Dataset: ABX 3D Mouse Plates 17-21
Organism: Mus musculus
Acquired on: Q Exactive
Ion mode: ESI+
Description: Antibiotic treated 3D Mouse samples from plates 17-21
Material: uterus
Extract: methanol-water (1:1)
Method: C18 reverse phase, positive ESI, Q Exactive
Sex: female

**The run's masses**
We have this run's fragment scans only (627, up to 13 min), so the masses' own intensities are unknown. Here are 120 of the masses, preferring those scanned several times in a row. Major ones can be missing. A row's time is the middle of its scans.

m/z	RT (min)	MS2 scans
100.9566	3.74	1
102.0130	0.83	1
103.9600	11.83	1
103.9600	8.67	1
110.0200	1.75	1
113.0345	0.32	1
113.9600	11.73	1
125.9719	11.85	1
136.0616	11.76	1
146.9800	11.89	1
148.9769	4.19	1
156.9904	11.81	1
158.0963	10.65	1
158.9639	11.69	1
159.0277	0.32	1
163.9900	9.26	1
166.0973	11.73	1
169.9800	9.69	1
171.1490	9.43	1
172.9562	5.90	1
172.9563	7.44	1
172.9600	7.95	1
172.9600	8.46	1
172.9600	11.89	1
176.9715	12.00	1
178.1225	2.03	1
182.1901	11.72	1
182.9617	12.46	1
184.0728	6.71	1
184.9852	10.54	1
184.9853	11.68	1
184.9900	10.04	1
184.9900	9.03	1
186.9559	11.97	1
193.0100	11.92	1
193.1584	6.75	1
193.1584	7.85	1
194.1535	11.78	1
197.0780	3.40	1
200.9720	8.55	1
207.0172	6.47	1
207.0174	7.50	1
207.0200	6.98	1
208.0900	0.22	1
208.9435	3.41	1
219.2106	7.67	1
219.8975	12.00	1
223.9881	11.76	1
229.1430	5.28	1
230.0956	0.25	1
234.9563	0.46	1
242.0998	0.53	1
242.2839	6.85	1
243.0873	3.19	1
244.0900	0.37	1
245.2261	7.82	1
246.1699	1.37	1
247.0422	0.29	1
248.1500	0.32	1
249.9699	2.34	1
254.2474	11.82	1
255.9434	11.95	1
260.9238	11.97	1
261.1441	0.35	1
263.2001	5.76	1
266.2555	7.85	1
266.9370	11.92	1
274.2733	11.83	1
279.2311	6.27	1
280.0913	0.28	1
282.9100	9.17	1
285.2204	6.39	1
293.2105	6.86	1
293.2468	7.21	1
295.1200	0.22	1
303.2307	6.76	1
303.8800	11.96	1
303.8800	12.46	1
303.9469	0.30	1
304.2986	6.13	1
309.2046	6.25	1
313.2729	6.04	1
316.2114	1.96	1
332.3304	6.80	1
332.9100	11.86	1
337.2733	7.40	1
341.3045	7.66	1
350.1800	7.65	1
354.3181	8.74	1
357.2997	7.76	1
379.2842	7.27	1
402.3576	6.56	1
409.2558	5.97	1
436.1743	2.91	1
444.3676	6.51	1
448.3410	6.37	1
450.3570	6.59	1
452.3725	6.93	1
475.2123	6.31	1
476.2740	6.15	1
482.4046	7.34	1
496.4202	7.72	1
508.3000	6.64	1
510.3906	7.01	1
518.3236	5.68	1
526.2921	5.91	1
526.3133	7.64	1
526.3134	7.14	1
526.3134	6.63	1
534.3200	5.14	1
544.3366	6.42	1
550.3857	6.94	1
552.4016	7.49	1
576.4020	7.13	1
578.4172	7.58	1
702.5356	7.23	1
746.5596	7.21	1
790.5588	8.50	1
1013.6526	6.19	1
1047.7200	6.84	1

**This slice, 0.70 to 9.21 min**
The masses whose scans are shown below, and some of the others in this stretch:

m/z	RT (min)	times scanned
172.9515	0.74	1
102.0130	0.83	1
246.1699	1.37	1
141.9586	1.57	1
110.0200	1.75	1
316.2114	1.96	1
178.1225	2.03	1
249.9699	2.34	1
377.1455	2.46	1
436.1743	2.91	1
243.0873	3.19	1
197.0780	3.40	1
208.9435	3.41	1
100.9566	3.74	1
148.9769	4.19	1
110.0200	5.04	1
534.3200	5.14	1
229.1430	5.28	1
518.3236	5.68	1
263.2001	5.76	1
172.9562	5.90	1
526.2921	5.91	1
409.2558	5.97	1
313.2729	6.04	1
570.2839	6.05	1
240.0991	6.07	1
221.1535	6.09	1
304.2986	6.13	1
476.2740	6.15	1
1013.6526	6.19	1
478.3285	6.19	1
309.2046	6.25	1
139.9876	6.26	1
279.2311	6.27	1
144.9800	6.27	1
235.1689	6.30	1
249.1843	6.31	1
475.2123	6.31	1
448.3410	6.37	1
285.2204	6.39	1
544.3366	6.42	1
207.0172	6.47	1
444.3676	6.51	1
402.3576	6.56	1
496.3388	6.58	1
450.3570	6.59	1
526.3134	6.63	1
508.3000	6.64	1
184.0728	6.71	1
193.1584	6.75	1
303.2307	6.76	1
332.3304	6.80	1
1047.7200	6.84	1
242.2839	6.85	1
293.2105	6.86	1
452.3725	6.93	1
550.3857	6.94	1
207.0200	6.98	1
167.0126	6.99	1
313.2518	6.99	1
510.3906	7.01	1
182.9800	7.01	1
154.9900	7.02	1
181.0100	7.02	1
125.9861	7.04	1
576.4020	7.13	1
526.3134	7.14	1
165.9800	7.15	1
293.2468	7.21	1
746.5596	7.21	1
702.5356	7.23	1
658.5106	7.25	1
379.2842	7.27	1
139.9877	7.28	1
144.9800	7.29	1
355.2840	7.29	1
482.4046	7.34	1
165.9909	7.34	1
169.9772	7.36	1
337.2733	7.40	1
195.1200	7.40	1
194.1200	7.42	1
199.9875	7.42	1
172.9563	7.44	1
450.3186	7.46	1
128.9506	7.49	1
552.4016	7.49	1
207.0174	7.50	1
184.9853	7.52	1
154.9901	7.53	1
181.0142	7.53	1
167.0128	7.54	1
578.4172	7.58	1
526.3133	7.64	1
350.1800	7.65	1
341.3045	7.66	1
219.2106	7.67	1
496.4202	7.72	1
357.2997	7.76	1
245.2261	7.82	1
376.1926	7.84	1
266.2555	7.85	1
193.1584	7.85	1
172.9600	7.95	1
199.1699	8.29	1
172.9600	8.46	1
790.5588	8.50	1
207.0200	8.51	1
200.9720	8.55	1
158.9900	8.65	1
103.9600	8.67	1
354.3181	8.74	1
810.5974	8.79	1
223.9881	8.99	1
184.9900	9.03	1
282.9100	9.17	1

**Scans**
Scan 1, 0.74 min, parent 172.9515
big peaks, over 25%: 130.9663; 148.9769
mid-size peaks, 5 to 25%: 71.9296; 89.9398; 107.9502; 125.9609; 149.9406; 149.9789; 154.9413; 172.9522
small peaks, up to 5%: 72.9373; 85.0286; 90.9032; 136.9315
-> Likely inorganic or metal-containing ion. (p = 0.80)

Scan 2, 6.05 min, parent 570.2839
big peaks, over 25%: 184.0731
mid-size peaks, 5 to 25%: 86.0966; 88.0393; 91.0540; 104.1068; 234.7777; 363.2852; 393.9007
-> Tentatively the lipid LPS 22:6 (C28H44NO9P, [M+H]+). A better scan would help confirm this. (p = 0.67).
Peak assignments:
- 184.0731: C5H15NO4P+
- 104.1068: C5H14NO+
- 91.0540: C7H7+
- 88.0393: C3H6NO2+
- 86.0966: C5H12N+

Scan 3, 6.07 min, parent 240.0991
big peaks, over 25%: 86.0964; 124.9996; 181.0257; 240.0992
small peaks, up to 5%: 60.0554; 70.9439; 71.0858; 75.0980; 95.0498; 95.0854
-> [M]+ of C8H19NO5P; a weak lead is C[N+](C)(C)CCOP(=O)(O)OCCC=O or something close to it. (p = 0.50). Class: Organic phosphoric acids and derivatives.
Peak assignments:
- 240.0992: C8H19NO5P+ (precursor)
- 181.0257: C5H10O5P+ (C3H9N lost)
- 124.9996: C2H6O4P+
- 95.0854: C7H11+
- 86.0964: C5H12N+

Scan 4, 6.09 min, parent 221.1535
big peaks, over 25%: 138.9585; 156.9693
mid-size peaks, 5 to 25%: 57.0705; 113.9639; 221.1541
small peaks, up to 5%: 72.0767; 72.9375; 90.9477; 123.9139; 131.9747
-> Composition C14H21O2+; not identified further. A better scan would help confirm this. Some main peaks are unassigned, so the spectrum may be mixed.

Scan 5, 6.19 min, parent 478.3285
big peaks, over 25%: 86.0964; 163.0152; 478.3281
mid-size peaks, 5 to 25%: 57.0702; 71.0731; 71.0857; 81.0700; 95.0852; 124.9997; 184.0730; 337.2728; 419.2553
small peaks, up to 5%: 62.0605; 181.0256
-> Likely the lipid LPC 16:0 (C24H50NO7P, [M+H-H2O]+). (p = 0.80).
Peak assignments:
- 478.3281: C24H49NO6P+ (precursor)
- 419.2553: C21H40O6P+ (C3H9N lost)
- 337.2728: C21H37O3+
- 184.0730: C5H15NO4P+
- 181.0256: C5H10O5P+
- 163.0152: C5H8O4P+
- 124.9997: C2H6O4P+
- 95.0852: C7H11+
- 86.0964: C5H12N+
- 81.0700: C6H9+
- 71.0857: C5H11+
- 62.0605: C2H8NO+
- 57.0702: C4H9+

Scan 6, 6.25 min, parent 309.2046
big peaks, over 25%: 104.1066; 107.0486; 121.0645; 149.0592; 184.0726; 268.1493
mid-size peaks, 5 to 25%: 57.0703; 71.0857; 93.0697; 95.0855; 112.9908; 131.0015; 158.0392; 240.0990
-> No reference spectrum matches. No formula scored well. Fragments with one fitting formula: 104.1066 C5H14NO+, 95.0855 C7H11+, 93.0697 C7H9+, 71.0857 C5H11+, 57.0703 C4H9+.

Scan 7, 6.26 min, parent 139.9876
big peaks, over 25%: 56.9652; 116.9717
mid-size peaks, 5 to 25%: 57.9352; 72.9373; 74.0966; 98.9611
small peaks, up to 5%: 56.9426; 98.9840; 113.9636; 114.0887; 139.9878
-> Likely inorganic or metal-containing ion. (p = 0.80)

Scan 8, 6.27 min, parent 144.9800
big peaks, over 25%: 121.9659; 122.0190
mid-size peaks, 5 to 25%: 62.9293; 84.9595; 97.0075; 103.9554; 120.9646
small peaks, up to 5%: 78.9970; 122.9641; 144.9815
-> Likely inorganic or metal-containing ion. (p = 0.80)

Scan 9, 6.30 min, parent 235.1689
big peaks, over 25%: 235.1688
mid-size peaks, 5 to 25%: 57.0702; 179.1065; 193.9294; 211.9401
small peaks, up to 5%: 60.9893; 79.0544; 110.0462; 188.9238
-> Likely 3,5-Ditert-butyl-4-hydroxybenzaldehyde, CC(C)(C)c1cc(C=O)cc(C(C)(C)C)c1O (C15H22O2, [M+H]+). (p = 0.82).
Chance of each structure for C15H22O2 [M+H]+:
- 3,5-Ditert-butyl-4-hydroxybenzaldehyde, CC(C)(C)c1cc(C=O)cc(C(C)(C)C)c1O 0.82
- none of these 0.18
Peak assignments:
- 235.1688: C15H23O2+ (precursor)
- 179.1065: C11H15O2+ from *c1cc(C=O)cc(C(C)(C)C)c1O
- 79.0544: C6H7+
- 57.0702: C4H9+ from *C(C)(C)C

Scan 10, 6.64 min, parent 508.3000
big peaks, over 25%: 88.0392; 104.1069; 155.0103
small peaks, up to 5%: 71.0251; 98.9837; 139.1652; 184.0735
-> Best ion formula, uncertain: C24H47NO8P+. (p = 0.81). Class: Glycerophospholipids.
Peak assignments:
- 184.0735: C5H15NO4P+
- 155.0103: C3H8O5P+
- 104.1069: C5H14NO+
- 88.0392: C3H6NO2+

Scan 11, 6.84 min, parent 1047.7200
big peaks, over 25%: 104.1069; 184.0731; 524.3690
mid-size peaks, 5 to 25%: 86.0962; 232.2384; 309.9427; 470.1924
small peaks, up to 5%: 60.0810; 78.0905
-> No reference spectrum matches. No formula scored well. Fragments with one fitting formula: 104.1069 C5H14NO+, 86.0962 C5H12N+.

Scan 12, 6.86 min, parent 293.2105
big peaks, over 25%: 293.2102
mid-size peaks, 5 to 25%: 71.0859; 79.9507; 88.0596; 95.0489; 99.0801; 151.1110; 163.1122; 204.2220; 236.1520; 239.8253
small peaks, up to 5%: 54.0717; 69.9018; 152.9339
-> Ion C18H29O3+, likely [M+H]+ of C18H28O3; structure open. (p = 0.77).
Chance of each structure for C18H28O3 [M+H]+:
- 2-[2,4-bis(2-methylbutan-2-yl)phenoxy]acetic acid, CCC(C)(C)c1ccc(OCC(=O)O)c(C(C)(C)CC)c1 0.29
- none of these 0.71
Peak assignments:
- 293.2102: C18H29O3+ (precursor)
- 163.1122: C11H15O+
- 151.1110: C10H15O+
- 99.0801: C6H11O+
- 95.0489: C6H7O+
- 71.0859: C5H11+

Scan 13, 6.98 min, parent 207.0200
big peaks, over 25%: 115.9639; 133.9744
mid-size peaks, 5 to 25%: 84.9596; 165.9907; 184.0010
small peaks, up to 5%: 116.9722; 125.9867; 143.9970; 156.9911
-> Likely inorganic or metal-containing ion. (p = 0.80)

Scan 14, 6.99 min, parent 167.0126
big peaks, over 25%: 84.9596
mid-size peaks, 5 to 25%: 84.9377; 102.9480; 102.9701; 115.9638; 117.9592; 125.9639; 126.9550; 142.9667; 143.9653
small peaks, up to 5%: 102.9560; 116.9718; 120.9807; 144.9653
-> Likely inorganic or metal-containing ion. (p = 0.80)

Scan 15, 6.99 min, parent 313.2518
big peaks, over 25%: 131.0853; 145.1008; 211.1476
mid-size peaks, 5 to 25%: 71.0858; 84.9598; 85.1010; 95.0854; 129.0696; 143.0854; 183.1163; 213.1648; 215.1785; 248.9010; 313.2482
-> Best ion formula, uncertain: C22H33O+. A better scan would help confirm this. (p = 0.90).
Peak assignments:
- 215.1785: C16H23+ (C6H10O lost)
- 211.1476: C16H19+
- 183.1163: C14H15+
- 145.1008: C11H13+
- 143.0854: C11H11+
- 131.0853: C10H11+
- 129.0696: C10H9+
- 95.0854: C7H11+
- 85.1010: C6H13+
- 71.0858: C5H11+

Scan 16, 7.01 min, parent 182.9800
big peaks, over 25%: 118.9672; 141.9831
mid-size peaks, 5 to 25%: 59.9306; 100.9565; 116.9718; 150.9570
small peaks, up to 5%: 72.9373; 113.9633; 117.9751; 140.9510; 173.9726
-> Likely inorganic or metal-containing ion. (p = 0.80)

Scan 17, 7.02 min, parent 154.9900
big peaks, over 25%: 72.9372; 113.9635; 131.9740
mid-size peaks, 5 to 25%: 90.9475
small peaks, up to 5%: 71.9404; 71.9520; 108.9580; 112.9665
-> Likely inorganic or metal-containing ion. (p = 0.80)

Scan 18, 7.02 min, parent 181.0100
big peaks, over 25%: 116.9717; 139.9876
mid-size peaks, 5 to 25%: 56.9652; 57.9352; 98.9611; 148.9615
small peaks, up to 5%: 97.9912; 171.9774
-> Likely inorganic or metal-containing ion. (p = 0.80)

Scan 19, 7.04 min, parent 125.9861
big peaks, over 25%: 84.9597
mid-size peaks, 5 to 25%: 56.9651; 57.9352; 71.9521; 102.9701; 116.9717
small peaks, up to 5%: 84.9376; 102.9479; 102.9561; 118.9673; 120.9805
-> Likely inorganic or metal-containing ion. (p = 0.80)

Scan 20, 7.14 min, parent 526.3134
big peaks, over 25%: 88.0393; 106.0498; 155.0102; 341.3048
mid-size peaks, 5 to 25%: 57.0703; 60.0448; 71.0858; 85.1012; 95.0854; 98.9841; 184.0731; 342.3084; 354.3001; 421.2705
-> Tentatively the lipid LPS 18:0 (C24H48NO9P, [M+H]+). (p = 0.69).
Peak assignments:
- 421.2705: C21H42O6P+
- 354.3001: C21H40NO3+
- 341.3048: C21H41O3+
- 184.0731: C5H15NO4P+
- 155.0102: C3H8O5P+
- 106.0498: C3H8NO3+
- 98.9841: H4O4P+
- 95.0854: C7H11+
- 88.0393: C3H6NO2+
- 85.1012: C6H13+
- 71.0858: C5H11+
- 60.0448: C2H6NO+
- 57.0703: C4H9+

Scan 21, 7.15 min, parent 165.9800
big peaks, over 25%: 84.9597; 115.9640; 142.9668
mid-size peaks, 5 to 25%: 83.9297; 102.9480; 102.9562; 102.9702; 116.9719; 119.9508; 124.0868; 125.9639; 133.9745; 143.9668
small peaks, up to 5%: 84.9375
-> Likely inorganic or metal-containing ion. (p = 0.80)

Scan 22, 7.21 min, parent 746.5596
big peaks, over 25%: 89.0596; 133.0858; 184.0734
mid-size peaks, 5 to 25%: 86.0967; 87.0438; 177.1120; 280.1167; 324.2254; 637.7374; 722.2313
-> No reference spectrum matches. No formula scored well. Fragments with one fitting formula: 133.0858 C6H13O3+, 89.0596 C4H9O2+, 87.0438 C4H7O2+, 86.0967 C5H12N+.

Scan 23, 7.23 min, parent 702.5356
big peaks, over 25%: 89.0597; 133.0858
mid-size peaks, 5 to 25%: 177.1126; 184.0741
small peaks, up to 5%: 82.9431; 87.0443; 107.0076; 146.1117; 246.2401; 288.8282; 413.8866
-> Ion C35H76NO12+, likely [M+NH4]+ of C35H72O12; structure open. (p = 0.84).
Chance of each structure for C35H72O12 [M+NH4]+:
- CCCCCCCCCCCCCOCCOCCOCCOCCOCCOCCOCCOCCOCCOCCOCCO 0.46
- CC(C)CCCCCCCCCCOCCOCCOCCOCCOCCOCCOCCOCCOCCOCCOCCO 0.04
- none of these 0.50
Peak assignments:
- 177.1126: C8H17O4+
- 133.0858: C6H13O3+
- 89.0597: C4H9O2+
- 87.0443: C4H7O2+

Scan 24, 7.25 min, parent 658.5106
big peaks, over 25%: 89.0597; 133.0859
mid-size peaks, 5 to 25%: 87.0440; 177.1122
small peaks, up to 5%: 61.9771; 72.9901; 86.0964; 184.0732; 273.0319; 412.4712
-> Ion C33H72NO11+, likely [M+NH4]+ of C33H68O11; structure open. (p = 0.78). Class: Organooxygen compounds.
Chance of each structure for C33H68O11 [M+NH4]+:
- C13-Alcohol-10-ethoxylate, CCCCCCCCCCCCCOCCOCCOCCOCCOCCOCCOCCOCCOCCOCCO 0.23
- CCCCCCCCCCCC(C)OCCOCCOCCOCCOCCOCCOCCOCCOCCOCCO 0.20
- CC(C)CCCCCCCCCCOCCOCCOCCOCCOCCOCCOCCOCCOCCOCCO 0.05
- none of these 0.52
Peak assignments:
- 177.1122: C8H17O4+
- 133.0859: C6H13O3+
- 89.0597: C4H9O2+
- 87.0440: C4H7O2+

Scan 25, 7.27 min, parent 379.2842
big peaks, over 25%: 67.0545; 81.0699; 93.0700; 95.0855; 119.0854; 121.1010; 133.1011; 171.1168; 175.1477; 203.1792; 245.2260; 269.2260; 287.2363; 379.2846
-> Ion C23H39O4+, likely [M+H]+ of C23H38O4; structure open. (p = 0.99). Class: Glycerolipids.
Peak assignments:
- 379.2846: C23H39O4+ (precursor)
- 287.2363: C20H31O+ (C3H8O3 lost)
- 269.2260: C20H29+
- 245.2260: C18H29+
- 203.1792: C15H23+
- 175.1477: C13H19+
- 171.1168: C13H15+
- 133.1011: C10H13+
- 121.1010: C9H13+
- 119.0854: C9H11+
- 95.0855: C7H11+
- 93.0700: C7H9+
- 81.0699: C6H9+
- 67.0545: C5H7+

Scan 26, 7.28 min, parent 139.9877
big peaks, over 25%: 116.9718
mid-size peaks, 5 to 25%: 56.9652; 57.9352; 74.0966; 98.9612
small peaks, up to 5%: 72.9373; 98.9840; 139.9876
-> Likely inorganic or metal-containing ion. (p = 0.80)

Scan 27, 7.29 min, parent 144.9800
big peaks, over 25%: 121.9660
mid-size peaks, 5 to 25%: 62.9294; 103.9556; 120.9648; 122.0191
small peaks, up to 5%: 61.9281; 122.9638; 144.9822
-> Likely inorganic or metal-containing ion. (p = 0.80)

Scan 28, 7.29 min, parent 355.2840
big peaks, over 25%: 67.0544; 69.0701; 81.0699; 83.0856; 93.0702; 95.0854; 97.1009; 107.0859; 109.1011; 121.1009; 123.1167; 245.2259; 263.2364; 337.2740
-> Ion C21H39O4+, likely [M+H]+ of C21H38O4; structure open. (p = 0.94).
Peak assignments:
- 337.2740: C21H37O3+ (H2O lost)
- 263.2364: C18H31O+ (C3H8O3 lost)
- 245.2259: C18H29+
- 123.1167: C9H15+
- 121.1009: C9H13+
- 109.1011: C8H13+
- 107.0859: C8H11+
- 97.1009: C7H13+
- 95.0854: C7H11+
- 93.0702: C7H9+
- 83.0856: C6H11+
- 81.0699: C6H9+
- 69.0701: C5H9+
- 67.0544: C5H7+

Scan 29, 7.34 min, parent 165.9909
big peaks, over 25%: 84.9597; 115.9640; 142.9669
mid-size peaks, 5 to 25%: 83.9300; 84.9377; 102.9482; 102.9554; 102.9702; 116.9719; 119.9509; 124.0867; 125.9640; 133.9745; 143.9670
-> Likely inorganic or metal-containing ion. (p = 0.80)

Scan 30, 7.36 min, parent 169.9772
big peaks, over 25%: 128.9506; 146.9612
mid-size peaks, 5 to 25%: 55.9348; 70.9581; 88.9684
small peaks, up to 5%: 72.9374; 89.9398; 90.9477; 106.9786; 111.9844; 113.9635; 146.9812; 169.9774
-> Likely inorganic or metal-containing ion. (p = 0.80)

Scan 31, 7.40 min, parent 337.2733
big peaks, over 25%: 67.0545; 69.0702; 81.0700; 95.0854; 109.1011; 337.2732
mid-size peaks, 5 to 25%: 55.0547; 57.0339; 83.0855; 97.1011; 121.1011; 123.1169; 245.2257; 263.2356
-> Likely the lipid MG 18:2 (C21H38O4, [M+H-H2O]+). (p = 0.70).
Peak assignments:
- 337.2732: C21H37O3+ (precursor)
- 263.2356: C18H31O+ (C3H6O2 lost)
- 245.2257: C18H29+ (C3H8O3 lost)
- 123.1169: C9H15+
- 121.1011: C9H13+
- 109.1011: C8H13+
- 97.1011: C7H13+
- 95.0854: C7H11+
- 83.0855: C6H11+
- 81.0700: C6H9+
- 69.0702: C5H9+
- 67.0545: C5H7+
- 57.0339: C3H5O+
- 55.0547: C4H7+

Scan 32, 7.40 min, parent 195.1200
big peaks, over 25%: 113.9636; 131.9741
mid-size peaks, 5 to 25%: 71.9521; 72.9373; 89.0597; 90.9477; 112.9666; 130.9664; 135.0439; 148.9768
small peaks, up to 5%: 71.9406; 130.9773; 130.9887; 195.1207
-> Best ion formula, uncertain: C11H16NO2+. The selected precursor is its M+1 isotope peak.

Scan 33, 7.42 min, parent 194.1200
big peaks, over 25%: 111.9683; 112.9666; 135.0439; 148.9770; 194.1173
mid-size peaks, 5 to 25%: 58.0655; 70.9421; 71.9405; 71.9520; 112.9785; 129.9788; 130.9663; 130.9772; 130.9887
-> Ion C11H16NO2+, likely [M+H]+ of C11H15NO2; structure open. Some main peaks are unassigned, so the spectrum may be mixed.

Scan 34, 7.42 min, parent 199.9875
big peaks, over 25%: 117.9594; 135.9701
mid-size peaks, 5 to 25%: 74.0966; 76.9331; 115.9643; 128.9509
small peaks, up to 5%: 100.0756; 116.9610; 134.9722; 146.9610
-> Likely inorganic or metal-containing ion. (p = 0.80)

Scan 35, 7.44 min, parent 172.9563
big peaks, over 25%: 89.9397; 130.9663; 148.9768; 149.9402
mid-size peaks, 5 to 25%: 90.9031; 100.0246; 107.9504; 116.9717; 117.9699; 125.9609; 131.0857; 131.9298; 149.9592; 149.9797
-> Likely inorganic or metal-containing ion. (p = 0.80)

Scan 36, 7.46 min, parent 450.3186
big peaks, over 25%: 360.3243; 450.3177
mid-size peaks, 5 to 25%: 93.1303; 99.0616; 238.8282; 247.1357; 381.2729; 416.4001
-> Likely the lipid CAR 17:1;O (C24H45NO5, [M+Na]+). This ion alone may not settle the call. (p = 0.88)

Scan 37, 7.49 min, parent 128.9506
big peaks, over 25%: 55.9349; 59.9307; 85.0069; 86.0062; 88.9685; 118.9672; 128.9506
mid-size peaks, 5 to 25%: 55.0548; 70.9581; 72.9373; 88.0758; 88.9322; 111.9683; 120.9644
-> Likely inorganic or metal-containing ion. (p = 0.80)

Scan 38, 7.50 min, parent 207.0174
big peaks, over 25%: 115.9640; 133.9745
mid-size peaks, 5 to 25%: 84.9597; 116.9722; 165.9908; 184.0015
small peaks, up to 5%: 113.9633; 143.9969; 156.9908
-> Likely inorganic or metal-containing ion. (p = 0.80)

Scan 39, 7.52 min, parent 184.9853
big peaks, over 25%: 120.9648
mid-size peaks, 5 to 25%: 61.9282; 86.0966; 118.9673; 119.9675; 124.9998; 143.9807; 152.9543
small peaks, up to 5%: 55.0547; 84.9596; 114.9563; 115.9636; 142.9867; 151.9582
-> Likely inorganic or metal-containing ion. (p = 0.80)

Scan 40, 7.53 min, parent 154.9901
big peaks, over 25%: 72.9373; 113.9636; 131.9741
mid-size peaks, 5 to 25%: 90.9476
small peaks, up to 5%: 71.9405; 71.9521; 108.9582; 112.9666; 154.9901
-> Likely inorganic or metal-containing ion. (p = 0.80)

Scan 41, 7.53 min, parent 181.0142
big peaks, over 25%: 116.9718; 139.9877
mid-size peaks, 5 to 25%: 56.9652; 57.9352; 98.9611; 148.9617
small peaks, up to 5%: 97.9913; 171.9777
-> Likely inorganic or metal-containing ion. (p = 0.80)

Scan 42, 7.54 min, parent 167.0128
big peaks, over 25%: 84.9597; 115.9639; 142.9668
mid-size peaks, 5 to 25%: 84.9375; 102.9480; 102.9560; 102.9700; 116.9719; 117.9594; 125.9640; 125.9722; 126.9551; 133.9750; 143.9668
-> Likely inorganic or metal-containing ion. (p = 0.80)

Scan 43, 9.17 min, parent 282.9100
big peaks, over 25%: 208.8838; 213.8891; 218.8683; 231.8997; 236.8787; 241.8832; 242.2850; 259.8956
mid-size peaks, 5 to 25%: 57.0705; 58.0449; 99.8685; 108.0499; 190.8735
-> Likely inorganic or metal-containing ion. (p = 0.80)

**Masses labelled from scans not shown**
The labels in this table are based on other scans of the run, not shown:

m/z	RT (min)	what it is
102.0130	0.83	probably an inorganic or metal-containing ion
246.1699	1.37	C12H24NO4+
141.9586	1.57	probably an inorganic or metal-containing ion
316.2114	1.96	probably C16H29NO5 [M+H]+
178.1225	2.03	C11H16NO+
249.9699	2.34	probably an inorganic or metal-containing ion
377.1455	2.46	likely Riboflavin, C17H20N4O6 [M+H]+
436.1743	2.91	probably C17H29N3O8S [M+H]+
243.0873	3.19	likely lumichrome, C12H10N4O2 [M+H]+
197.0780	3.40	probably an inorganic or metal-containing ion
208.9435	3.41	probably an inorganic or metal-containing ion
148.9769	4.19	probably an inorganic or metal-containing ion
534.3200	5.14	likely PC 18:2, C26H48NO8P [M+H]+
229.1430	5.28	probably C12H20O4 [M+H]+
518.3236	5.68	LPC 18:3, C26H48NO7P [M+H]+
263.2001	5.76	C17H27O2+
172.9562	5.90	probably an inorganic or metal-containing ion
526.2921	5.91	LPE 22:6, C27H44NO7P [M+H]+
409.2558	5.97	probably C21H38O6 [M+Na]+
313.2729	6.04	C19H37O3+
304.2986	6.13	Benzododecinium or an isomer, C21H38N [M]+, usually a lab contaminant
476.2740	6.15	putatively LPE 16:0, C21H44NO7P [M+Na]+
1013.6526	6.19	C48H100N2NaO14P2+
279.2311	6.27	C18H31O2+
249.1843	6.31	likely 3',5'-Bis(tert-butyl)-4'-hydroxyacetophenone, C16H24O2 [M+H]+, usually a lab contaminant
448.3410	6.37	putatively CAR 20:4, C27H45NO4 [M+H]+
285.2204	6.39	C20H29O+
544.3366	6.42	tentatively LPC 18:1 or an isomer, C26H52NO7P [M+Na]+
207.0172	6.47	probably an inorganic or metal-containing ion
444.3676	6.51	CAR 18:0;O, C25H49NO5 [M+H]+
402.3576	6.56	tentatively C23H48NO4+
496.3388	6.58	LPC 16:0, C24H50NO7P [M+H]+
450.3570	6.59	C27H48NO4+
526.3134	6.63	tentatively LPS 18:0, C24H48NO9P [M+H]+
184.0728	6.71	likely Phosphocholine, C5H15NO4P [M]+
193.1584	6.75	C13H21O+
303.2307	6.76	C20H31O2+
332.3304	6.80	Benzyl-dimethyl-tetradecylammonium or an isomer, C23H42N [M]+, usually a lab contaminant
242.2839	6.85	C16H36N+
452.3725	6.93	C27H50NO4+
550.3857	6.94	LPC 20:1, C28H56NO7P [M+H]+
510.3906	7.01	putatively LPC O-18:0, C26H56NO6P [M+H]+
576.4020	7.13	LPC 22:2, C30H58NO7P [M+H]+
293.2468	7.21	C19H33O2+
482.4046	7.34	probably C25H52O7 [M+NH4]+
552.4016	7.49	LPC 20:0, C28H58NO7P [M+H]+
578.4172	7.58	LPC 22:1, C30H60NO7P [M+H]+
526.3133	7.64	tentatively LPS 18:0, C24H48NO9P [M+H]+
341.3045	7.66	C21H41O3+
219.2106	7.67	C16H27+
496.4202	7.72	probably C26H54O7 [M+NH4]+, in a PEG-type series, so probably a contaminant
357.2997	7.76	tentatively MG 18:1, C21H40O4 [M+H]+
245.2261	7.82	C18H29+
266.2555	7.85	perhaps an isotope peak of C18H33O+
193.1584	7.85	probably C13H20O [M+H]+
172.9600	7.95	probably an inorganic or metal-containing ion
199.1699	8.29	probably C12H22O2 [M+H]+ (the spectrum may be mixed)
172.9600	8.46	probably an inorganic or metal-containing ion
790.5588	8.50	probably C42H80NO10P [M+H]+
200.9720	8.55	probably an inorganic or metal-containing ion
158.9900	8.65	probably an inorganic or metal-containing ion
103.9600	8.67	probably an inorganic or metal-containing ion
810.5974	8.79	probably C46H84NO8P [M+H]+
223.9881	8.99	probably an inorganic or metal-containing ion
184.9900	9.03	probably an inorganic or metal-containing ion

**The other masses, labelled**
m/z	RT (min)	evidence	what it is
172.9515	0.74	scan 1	probably an inorganic or metal-containing ion
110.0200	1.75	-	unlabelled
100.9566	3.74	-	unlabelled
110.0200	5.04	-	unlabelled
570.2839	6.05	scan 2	tentatively LPS 22:6, C28H44NO9P [M+H]+
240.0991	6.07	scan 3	tentatively C[N+](C)(C)CCOP(=O)(O)OCCC=O or an isomer, C8H19NO5P [M]+
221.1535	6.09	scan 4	probably C14H21O2+ (the spectrum may be mixed)
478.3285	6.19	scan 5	likely LPC 16:0, C24H50NO7P [M+H-H2O]+
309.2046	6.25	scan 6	unlabelled
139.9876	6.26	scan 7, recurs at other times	probably an inorganic or metal-containing ion (perhaps background, or a peak's tail)
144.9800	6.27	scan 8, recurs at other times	probably an inorganic or metal-containing ion (perhaps background, or a peak's tail)
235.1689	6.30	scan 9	likely 3,5-Ditert-butyl-4-hydroxybenzaldehyde, C15H22O2 [M+H]+, usually a lab contaminant
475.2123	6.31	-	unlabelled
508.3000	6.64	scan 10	tentatively C24H47NO8P+
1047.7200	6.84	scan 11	unlabelled
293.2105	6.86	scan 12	probably C18H28O3 [M+H]+
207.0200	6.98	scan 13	probably an inorganic or metal-containing ion
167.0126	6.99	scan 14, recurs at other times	probably an inorganic or metal-containing ion (perhaps background, or a peak's tail)
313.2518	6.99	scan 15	tentatively C22H33O+
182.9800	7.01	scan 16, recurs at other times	probably an inorganic or metal-containing ion (perhaps background, or a peak's tail)
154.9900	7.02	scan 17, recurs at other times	probably an inorganic or metal-containing ion (perhaps background, or a peak's tail)
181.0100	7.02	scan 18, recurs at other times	probably an inorganic or metal-containing ion (perhaps background, or a peak's tail)
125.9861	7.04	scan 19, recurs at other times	probably an inorganic or metal-containing ion (perhaps background, or a peak's tail)
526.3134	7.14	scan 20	tentatively LPS 18:0, C24H48NO9P [M+H]+
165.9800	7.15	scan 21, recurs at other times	probably an inorganic or metal-containing ion (perhaps background, or a peak's tail)
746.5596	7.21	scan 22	unlabelled
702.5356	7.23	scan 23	probably C35H72O12 [M+NH4]+
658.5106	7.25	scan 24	probably C33H68O11 [M+NH4]+
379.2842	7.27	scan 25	probably C23H38O4 [M+H]+
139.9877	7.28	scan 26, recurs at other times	probably an inorganic or metal-containing ion (perhaps background, or a peak's tail)
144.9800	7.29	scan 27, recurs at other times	probably an inorganic or metal-containing ion (perhaps background, or a peak's tail)
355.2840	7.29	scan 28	probably C21H38O4 [M+H]+
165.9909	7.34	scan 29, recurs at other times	probably an inorganic or metal-containing ion (perhaps background, or a peak's tail)
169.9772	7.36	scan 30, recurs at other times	probably an inorganic or metal-containing ion (perhaps background, or a peak's tail)
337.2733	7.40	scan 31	likely MG 18:2, C21H38O4 [M+H-H2O]+
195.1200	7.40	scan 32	perhaps an isotope peak of C11H16NO2+
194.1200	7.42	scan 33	probably C11H15NO2 [M+H]+ (the spectrum may be mixed)
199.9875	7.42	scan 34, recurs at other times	probably an inorganic or metal-containing ion (perhaps background, or a peak's tail)
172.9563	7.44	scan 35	probably an inorganic or metal-containing ion
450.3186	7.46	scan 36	likely CAR 17:1;O, C24H45NO5 [M+Na]+
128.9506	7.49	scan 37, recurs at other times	probably an inorganic or metal-containing ion (perhaps background, or a peak's tail)
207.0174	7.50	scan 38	probably an inorganic or metal-containing ion
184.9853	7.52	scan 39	probably an inorganic or metal-containing ion
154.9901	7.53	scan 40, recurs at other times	probably an inorganic or metal-containing ion (perhaps background, or a peak's tail)
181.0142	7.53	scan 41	probably an inorganic or metal-containing ion
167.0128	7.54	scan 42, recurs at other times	probably an inorganic or metal-containing ion (perhaps background, or a peak's tail)
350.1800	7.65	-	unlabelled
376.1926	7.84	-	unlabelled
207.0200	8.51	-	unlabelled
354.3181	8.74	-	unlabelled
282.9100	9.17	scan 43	probably an inorganic or metal-containing ion